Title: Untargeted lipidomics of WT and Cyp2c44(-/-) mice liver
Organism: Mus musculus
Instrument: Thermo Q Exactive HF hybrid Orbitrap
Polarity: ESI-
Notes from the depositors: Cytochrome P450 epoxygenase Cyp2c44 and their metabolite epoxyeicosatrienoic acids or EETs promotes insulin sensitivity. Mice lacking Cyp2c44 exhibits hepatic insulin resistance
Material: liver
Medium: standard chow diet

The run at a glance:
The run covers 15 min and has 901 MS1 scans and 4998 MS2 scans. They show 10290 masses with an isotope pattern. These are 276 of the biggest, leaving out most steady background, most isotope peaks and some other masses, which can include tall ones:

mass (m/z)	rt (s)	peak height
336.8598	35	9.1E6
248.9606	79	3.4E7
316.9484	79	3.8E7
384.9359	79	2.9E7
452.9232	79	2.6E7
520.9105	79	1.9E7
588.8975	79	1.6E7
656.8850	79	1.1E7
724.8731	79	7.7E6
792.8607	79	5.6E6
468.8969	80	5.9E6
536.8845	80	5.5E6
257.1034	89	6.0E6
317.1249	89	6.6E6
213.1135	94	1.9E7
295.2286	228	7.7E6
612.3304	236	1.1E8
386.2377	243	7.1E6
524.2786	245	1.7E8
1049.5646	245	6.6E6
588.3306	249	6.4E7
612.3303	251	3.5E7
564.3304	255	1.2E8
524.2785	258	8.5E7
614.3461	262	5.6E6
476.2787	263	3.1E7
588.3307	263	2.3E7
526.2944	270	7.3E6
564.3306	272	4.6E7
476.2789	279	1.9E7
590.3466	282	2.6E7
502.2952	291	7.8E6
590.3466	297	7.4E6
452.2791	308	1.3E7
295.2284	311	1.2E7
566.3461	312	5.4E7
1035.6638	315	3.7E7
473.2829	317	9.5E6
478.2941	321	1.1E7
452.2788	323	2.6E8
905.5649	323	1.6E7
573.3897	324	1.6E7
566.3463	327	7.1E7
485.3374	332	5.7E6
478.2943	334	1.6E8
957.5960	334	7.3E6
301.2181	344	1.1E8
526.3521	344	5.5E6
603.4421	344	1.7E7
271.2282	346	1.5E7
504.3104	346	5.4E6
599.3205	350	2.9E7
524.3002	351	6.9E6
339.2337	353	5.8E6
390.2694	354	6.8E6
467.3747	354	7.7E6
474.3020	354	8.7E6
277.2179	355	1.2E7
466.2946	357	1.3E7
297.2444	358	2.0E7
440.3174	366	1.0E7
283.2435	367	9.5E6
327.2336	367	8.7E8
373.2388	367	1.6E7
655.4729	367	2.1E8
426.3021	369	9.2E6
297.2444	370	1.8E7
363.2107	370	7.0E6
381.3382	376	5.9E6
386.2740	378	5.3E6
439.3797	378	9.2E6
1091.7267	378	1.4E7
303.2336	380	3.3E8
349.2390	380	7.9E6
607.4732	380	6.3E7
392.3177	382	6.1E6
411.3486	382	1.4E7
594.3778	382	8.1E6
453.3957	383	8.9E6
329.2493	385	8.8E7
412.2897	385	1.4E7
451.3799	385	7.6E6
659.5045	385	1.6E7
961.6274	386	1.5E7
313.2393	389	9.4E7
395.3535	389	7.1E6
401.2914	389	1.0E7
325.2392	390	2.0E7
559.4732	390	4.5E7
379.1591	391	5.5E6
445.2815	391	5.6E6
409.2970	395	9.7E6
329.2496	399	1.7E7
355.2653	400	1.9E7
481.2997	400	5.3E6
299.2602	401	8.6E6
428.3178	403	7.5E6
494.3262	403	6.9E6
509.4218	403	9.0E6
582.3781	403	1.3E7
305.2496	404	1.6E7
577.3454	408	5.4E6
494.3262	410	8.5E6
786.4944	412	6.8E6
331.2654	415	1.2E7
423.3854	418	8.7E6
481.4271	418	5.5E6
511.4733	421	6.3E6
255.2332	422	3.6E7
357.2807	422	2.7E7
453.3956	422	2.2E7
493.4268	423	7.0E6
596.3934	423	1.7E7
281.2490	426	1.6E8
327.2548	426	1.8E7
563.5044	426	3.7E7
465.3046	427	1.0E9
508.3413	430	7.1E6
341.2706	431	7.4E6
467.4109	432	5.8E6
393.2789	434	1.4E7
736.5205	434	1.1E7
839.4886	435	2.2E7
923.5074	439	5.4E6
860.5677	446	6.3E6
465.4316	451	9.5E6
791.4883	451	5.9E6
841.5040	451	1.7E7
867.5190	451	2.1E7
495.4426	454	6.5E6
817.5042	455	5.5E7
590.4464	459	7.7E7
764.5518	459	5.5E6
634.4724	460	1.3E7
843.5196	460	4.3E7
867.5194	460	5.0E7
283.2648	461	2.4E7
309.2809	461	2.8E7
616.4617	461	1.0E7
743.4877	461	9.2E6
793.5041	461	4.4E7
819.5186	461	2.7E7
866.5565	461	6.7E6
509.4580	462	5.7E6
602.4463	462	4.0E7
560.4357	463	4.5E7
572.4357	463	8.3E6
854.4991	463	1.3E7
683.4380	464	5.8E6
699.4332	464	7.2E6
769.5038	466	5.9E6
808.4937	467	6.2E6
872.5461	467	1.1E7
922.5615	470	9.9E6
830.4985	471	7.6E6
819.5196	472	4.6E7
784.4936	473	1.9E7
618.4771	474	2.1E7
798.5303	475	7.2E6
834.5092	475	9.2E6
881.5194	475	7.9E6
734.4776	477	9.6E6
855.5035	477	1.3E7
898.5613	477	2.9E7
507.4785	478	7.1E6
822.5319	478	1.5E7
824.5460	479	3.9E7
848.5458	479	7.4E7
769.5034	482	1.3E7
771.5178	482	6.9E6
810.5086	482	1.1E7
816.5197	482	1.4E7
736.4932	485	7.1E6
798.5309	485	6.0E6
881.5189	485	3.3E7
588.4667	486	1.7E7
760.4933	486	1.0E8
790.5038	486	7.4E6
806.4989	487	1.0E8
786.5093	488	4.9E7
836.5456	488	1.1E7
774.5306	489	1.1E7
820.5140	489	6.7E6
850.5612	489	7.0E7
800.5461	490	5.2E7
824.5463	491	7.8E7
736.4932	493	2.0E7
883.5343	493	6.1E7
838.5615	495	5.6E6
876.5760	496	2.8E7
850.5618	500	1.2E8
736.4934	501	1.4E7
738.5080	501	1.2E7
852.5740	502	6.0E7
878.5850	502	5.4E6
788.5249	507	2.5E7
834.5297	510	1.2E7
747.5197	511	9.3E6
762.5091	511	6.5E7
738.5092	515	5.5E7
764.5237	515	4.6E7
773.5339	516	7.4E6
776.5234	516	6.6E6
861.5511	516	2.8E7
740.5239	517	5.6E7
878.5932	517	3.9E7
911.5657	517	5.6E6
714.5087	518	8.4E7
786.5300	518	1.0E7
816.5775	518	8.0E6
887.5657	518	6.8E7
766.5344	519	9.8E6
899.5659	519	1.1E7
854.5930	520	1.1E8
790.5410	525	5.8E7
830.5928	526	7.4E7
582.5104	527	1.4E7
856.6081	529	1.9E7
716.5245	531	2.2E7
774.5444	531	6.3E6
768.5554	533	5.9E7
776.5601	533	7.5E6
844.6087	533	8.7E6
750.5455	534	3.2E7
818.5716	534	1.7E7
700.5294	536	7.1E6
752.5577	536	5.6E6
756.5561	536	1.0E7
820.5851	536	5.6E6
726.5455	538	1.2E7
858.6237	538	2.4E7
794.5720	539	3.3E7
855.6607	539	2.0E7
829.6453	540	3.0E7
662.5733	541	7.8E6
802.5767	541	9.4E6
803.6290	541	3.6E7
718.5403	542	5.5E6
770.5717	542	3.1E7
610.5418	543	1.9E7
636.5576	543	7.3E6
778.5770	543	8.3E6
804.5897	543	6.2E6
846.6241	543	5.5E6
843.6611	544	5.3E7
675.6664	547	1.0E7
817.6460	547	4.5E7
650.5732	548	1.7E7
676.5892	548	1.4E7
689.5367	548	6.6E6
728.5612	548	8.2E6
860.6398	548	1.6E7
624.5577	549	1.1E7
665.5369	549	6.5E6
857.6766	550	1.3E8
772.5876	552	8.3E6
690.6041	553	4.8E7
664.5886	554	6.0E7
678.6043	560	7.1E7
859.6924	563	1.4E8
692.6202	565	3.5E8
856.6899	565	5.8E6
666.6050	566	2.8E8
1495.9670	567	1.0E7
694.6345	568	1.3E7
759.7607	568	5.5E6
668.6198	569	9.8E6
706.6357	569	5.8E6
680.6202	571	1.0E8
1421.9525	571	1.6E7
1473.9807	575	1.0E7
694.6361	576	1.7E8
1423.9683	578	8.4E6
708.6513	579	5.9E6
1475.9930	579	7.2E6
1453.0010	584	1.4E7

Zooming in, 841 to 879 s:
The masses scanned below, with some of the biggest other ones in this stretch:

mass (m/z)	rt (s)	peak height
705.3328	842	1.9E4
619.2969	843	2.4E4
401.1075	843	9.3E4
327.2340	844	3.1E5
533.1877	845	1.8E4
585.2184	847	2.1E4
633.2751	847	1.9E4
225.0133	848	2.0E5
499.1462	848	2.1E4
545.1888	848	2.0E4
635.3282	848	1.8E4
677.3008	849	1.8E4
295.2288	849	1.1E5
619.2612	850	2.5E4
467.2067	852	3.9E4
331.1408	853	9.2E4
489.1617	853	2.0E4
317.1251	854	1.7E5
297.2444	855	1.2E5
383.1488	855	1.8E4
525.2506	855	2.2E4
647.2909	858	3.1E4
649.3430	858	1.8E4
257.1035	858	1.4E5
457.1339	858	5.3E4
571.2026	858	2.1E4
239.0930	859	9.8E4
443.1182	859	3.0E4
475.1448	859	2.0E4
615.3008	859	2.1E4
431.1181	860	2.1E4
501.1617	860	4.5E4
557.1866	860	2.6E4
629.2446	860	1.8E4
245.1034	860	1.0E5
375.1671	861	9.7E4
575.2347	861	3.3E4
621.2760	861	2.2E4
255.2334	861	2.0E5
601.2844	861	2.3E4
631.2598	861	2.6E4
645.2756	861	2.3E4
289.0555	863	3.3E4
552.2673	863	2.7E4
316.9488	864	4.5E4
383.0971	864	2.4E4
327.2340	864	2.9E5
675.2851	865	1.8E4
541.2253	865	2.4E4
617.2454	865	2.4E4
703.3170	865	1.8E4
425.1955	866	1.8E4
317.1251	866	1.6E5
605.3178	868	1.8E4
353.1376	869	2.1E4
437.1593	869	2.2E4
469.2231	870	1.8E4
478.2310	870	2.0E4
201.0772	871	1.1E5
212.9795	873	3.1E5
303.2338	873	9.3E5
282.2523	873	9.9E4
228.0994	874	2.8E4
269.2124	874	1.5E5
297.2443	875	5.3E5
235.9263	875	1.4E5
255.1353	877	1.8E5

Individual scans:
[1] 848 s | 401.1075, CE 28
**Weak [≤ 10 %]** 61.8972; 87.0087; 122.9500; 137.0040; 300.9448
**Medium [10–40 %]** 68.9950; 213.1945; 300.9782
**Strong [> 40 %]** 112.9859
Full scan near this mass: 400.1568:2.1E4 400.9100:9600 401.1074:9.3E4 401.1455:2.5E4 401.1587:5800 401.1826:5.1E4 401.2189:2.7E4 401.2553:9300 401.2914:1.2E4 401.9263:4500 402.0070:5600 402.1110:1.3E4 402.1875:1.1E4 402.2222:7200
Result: Composition C15H20F3O9-; not identified further. Another ion of the same compound would help confirm this. Estimated probability 0.92.
Fragment ions: 112.9859 C2F3O2- | 87.0087 C3H3O3- | 68.9950 CF3-

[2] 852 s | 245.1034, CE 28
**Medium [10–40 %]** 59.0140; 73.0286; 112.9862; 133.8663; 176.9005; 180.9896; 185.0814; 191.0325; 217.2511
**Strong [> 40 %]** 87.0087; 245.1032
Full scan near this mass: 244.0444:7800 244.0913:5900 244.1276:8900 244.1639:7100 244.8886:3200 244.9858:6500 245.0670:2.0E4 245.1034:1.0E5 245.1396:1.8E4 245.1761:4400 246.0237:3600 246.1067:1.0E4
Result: Composition C11H17O6-; not identified further. A better scan would help confirm this. Estimated probability 0.97.
Fragment ions: 245.1032 precursor | 185.0814 C9H13O4- loss of C2H4O2 | 87.0087 C3H3O3- | 73.0286 C3H5O2- | 59.0140 C2H3O2-

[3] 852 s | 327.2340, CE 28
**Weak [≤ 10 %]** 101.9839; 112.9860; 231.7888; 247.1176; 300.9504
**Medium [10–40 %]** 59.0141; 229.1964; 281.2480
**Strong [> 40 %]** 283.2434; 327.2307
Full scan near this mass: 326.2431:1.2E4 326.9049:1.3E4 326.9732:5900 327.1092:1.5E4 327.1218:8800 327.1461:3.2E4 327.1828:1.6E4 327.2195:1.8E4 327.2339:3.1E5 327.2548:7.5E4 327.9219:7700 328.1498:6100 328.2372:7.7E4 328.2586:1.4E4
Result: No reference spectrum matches. No confident formula. Precursor loses CO2 to 283.2434. Fragments with one fitting formula: 59.0141 C2H3O2-.

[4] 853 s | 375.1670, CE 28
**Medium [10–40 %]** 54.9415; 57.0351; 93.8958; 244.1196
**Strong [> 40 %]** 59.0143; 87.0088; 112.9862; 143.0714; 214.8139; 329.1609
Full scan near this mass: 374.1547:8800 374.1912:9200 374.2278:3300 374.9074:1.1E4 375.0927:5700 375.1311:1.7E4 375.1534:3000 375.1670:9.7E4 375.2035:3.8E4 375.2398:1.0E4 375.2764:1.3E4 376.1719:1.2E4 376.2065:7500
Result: Best ion formula, uncertain: C17H27O9-. A better scan would help confirm this. Estimated probability 0.73. The spectrum may be mixed.
Fragment ions: 329.1609 C16H25O7- loss of CH2O2 | 143.0714 C7H11O3- | 87.0088 C3H3O3- | 59.0143 C2H3O2- | 57.0351 C3H5O-

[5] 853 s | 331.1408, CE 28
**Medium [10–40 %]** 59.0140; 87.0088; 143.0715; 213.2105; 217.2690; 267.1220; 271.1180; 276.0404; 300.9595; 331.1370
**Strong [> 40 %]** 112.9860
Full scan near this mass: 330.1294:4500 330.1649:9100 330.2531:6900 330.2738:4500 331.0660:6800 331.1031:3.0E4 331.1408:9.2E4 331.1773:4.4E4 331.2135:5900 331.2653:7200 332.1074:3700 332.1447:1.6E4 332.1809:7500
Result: Best ion formula, uncertain: C15H23O8-. Another ion of the same compound would help confirm this. The spectrum may be mixed.

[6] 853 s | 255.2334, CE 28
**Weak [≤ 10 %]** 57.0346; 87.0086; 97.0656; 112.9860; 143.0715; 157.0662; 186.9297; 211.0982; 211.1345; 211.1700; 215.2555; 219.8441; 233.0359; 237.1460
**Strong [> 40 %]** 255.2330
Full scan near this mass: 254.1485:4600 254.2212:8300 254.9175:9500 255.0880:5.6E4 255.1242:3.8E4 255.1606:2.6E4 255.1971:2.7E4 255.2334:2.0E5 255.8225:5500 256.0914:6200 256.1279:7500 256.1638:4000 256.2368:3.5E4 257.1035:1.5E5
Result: Best ion formula, uncertain: C16H31O2-. May be an in-source fragment.

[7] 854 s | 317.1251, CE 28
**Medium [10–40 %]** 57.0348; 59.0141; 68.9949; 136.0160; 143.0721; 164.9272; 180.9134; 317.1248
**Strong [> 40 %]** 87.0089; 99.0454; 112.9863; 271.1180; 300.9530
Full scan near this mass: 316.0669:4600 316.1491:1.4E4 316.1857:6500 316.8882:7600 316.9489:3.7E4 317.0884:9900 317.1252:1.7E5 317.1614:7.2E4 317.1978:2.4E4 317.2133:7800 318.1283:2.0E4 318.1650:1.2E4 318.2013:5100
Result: Composition C14H21O8-; not identified further. The spectrum may be mixed.

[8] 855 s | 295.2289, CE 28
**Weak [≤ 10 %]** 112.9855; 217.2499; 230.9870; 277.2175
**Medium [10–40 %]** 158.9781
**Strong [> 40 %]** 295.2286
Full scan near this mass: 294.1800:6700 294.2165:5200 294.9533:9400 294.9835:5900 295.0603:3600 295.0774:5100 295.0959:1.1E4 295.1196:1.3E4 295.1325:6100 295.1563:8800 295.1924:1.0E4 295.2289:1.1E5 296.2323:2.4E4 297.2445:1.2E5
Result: Best ion formula, uncertain: C18H31O3-.

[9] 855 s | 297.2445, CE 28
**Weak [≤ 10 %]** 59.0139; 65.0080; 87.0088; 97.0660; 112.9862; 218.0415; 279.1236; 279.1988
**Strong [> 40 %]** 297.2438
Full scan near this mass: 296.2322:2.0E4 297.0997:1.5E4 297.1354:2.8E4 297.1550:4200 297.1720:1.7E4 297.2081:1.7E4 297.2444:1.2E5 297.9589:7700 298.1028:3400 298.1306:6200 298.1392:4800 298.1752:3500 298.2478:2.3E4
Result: Best ion formula, uncertain: C18H33O3-.

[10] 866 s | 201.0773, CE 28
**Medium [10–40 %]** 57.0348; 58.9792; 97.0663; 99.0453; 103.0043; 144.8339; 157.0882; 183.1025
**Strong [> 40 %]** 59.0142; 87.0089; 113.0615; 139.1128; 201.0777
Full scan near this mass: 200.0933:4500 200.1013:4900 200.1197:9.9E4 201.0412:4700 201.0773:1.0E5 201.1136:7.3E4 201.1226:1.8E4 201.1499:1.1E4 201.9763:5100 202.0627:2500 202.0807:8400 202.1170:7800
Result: Best ion formula, uncertain: C9H13O5-. A better scan would help confirm this. Estimated probability 0.83. The spectrum may be mixed.
Fragment ions: 201.0777 precursor | 157.0882 C8H13O3- loss of CO2 | 113.0615 C6H9O2- loss of C3H4O3 | 103.0043 C3H3O4- loss of C6H10O | 99.0453 C5H7O2- | 97.0663 C6H9O- | 87.0089 C3H3O3- | 59.0142 C2H3O2- | 57.0348 C3H5O-

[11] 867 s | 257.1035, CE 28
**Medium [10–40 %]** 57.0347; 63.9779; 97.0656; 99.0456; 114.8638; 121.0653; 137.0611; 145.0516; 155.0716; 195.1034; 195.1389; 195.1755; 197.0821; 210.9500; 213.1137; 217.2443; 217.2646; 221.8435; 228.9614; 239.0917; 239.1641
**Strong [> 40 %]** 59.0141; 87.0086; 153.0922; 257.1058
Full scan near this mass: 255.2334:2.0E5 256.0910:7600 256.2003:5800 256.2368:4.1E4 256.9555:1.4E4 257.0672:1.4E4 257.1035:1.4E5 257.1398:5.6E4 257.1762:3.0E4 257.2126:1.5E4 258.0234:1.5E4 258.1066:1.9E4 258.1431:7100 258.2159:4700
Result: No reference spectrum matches. Formula candidates: C12H17O6- 0.95. If C12H17O6-: fragments: 213.1137 C11H17O4-, 197.0821 C10H13O4-, 195.1034 C11H15O3-, 155.0716 C8H11O3-, 153.0922 C9H13O2-, 145.0516 C6H9O4-, 137.0611 C8H9O2-, 121.0653 C8H9O-, 99.0456 C5H7O2-, 97.0656 C6H9O-, 87.0086 C3H3O3-, 59.0141 C2H3O2-, 57.0347 C3H5O-. Precursor loses H2O to 239.0917, CO2 to 213.1137, C2H4O2 to 197.0821.

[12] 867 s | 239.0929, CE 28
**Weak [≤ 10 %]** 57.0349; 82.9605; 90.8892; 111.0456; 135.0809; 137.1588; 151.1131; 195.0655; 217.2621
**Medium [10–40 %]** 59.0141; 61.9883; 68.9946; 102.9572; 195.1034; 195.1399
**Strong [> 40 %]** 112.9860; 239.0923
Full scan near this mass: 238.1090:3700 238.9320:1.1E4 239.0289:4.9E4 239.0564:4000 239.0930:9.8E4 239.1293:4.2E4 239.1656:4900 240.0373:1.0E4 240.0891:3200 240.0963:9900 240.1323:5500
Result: Composition C12H15O5-; not identified further. Another ion of the same compound would help confirm this. Much of the strong signal is not assigned to this ion. The spectrum may be mixed.

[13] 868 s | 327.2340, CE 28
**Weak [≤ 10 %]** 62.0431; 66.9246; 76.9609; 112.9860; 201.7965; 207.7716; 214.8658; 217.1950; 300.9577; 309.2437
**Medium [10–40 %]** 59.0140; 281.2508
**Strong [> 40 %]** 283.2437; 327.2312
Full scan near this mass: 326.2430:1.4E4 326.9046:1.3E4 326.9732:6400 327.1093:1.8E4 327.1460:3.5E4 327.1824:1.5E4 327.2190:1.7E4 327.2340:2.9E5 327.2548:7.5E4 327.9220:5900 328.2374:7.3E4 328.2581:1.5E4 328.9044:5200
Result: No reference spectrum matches. No confident formula. Precursor loses CO2 to 283.2437. Fragments with one fitting formula: 59.0140 C2H3O2-.

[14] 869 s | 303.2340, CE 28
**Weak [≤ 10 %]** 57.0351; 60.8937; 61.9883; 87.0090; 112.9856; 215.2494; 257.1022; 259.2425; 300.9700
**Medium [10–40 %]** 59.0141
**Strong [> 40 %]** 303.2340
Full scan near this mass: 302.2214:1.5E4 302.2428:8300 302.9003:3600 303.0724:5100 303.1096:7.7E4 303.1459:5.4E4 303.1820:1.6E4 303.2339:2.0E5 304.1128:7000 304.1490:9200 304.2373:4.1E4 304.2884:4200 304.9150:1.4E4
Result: Best ion formula, uncertain: C20H31O2-. A better scan would help confirm this.

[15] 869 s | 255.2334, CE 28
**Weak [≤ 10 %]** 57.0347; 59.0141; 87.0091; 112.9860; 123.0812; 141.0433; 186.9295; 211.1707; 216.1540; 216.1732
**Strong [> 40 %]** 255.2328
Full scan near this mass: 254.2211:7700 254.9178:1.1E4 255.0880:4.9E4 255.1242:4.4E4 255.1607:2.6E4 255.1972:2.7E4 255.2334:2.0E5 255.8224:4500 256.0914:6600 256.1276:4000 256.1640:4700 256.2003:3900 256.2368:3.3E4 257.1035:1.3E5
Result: Best ion formula, uncertain: C16H31O2-. May be an in-source fragment.

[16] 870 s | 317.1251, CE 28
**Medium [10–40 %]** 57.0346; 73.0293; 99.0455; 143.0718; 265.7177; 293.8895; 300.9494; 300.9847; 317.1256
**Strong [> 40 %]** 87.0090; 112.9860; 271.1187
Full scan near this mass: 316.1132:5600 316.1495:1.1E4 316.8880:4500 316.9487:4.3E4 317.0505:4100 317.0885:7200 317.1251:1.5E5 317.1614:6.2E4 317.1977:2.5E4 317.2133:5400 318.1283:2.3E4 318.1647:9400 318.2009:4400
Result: Composition C14H21O8-; not identified further. Estimated probability 0.99. The spectrum may be mixed.
Fragment ions: 317.1256 precursor | 271.1187 C13H19O6- loss of CH2O2 | 143.0718 C7H11O3- | 99.0455 C5H7O2- | 87.0090 C3H3O3- | 73.0293 C3H5O2- | 57.0346 C3H5O-

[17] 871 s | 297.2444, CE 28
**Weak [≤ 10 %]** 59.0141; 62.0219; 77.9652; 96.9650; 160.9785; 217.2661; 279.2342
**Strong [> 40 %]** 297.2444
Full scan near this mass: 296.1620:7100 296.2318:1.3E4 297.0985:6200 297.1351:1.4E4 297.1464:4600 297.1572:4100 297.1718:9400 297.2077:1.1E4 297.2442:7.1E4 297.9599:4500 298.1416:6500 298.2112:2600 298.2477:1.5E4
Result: Composition C18H33O3-; not identified further.

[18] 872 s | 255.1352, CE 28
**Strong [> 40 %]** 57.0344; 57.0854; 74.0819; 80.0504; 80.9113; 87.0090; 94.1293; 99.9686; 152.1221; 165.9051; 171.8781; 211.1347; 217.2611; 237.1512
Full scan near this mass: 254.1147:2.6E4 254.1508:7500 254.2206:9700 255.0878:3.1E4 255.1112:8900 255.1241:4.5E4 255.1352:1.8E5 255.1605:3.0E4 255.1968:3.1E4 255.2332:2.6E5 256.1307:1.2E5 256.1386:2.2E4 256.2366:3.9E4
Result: Best ion formula, uncertain: C12H19N2O4-. A better scan would help confirm this. The spectrum may be mixed.

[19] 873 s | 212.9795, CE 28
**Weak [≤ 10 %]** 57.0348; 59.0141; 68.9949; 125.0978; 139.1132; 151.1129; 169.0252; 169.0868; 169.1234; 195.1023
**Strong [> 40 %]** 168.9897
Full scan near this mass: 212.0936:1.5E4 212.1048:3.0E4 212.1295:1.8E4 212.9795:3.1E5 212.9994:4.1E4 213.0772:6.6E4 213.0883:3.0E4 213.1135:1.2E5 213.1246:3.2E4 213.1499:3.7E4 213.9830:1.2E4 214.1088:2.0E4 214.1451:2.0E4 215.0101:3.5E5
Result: [M-H]- of C4HF7O2; best candidate, uncertain: PFBA, O=C(O)C(F)(F)C(F)(F)C(F)(F)F. Estimated probability 0.57. Class: Alkyl halides. The spectrum may be mixed.
Structure candidates for C4HF7O2 [M-H]-, most likely first: PFBA, O=C(O)C(F)(F)C(F)(F)C(F)(F)F: 0.57 | other: 0.43
Fragment ions: 168.9897 C3F7- loss of CO2

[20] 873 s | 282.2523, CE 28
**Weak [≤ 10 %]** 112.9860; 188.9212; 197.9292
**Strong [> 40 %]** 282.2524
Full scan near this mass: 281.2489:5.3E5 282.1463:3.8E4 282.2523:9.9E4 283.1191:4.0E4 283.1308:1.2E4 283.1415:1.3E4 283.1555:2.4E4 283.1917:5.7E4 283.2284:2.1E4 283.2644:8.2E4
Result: Best ion formula, uncertain: C18H33O2-. The selected precursor is its M+1 isotope peak.

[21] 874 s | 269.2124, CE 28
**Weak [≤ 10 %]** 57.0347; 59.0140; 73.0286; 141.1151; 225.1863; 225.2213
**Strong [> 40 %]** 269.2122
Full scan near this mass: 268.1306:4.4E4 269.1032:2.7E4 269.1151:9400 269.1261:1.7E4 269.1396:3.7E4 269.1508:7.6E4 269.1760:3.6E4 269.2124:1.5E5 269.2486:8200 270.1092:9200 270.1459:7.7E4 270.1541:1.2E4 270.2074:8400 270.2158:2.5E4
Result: Best ion formula, uncertain: C16H29O3-. Estimated probability 0.51. The spectrum may be mixed.
Structure candidates for C16H30O3 [M-H]-, most likely first: 8-methyl-4-(4-methylpentyl)-3-oxononanoic acid, CC(C)CCCC(CCCC(C)C)C(=O)CC(=O)O: 0.12 | other: 0.88
Fragment ions: 269.2122 precursor | 225.1863 C14H25O2- loss of C2H4O | 59.0140 C2H3O2- | 57.0347 C3H5O-

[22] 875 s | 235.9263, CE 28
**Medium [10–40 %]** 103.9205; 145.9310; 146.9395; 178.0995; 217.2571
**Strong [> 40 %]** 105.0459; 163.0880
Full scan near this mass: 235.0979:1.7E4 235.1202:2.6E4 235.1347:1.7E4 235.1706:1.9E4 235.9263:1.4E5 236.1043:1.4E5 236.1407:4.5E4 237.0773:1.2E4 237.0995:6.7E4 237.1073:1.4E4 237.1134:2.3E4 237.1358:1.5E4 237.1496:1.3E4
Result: Reads as inorganic or metal-containing ion. Estimated probability 0.80. The spectrum may be mixed.

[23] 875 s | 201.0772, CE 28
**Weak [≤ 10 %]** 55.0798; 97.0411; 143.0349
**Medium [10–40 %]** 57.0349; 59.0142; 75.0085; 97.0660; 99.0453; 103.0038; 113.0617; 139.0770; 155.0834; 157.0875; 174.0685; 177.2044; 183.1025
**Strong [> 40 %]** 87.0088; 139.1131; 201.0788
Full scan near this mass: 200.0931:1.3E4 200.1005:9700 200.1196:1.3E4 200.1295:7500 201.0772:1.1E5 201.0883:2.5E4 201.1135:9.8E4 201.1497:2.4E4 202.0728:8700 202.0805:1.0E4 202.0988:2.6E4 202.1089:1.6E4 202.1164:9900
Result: Best ion formula, uncertain: C9H13O5-. A better scan would help confirm this. Estimated probability 0.83. The spectrum may be mixed.
Fragment ions: 201.0788 precursor | 157.0875 C8H13O3- loss of CO2 | 143.0349 C6H7O4- loss of C3H6O | 139.0770 C8H11O2- loss of CH2O3 | 113.0617 C6H9O2- loss of C3H4O3 | 103.0038 C3H3O4- loss of C6H10O | 99.0453 C5H7O2- | 97.0660 C6H9O- | 87.0088 C3H3O3- | 75.0085 C2H3O3- | 59.0142 C2H3O2- | 57.0349 C3H5O-

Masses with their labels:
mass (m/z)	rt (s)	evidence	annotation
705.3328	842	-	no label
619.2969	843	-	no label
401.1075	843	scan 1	probably C15H20F3O9-
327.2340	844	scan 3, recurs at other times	no label (perhaps background, or a peak's tail)
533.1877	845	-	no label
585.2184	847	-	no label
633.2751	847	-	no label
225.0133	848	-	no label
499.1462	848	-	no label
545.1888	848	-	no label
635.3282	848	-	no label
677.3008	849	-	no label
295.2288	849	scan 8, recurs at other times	tentatively C18H31O3- (perhaps background, or a peak's tail)
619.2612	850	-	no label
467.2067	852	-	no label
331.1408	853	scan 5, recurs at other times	tentatively C15H23O8- (the spectrum may be mixed) (perhaps background, or a peak's tail)
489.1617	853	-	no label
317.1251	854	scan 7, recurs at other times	probably C14H21O8- (the spectrum may be mixed) (perhaps background, or a peak's tail)
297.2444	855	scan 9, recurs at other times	tentatively C18H33O3- (perhaps background, or a peak's tail)
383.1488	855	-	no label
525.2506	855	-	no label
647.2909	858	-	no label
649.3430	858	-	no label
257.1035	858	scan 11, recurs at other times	no label (perhaps background, or a peak's tail)
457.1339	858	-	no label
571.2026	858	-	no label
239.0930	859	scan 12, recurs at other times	probably C12H15O5- (the spectrum may be mixed) (perhaps background, or a peak's tail)
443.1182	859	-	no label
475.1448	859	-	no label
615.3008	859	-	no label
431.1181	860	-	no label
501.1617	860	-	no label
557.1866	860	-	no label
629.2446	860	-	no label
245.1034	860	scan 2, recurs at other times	probably C11H17O6- (perhaps background, or a peak's tail)
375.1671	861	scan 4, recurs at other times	tentatively C17H27O9- (the spectrum may be mixed) (perhaps background, or a peak's tail)
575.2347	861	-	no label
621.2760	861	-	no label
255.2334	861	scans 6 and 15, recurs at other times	tentatively C16H31O2- (perhaps background, or a peak's tail)
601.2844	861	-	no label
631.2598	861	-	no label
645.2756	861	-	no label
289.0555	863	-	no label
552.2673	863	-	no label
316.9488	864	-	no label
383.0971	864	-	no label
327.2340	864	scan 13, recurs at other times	no label (perhaps background, or a peak's tail)
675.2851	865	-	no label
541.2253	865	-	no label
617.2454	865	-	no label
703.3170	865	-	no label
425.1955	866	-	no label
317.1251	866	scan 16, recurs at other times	C14H21O8- (the spectrum may be mixed) (perhaps background, or a peak's tail)
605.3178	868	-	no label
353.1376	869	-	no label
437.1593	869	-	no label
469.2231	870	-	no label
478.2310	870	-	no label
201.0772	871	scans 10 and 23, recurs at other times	tentatively C9H13O5- (the spectrum may be mixed) (perhaps background, or a peak's tail)
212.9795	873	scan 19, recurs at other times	tentatively PFBA, C4HF7O2 [M-H]- (the spectrum may be mixed), usually a lab contaminant (perhaps background, or a peak's tail)
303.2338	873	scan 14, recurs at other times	tentatively C20H31O2- (perhaps background, or a peak's tail)
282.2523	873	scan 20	perhaps an isotope peak of C18H33O2-
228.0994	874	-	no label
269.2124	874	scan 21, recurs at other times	tentatively C16H29O3- (the spectrum may be mixed) (perhaps background, or a peak's tail)
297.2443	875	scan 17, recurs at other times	probably C18H33O3- (perhaps background, or a peak's tail)
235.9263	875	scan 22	probably an inorganic or metal-containing ion
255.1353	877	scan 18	tentatively C12H19N2O4- (the spectrum may be mixed)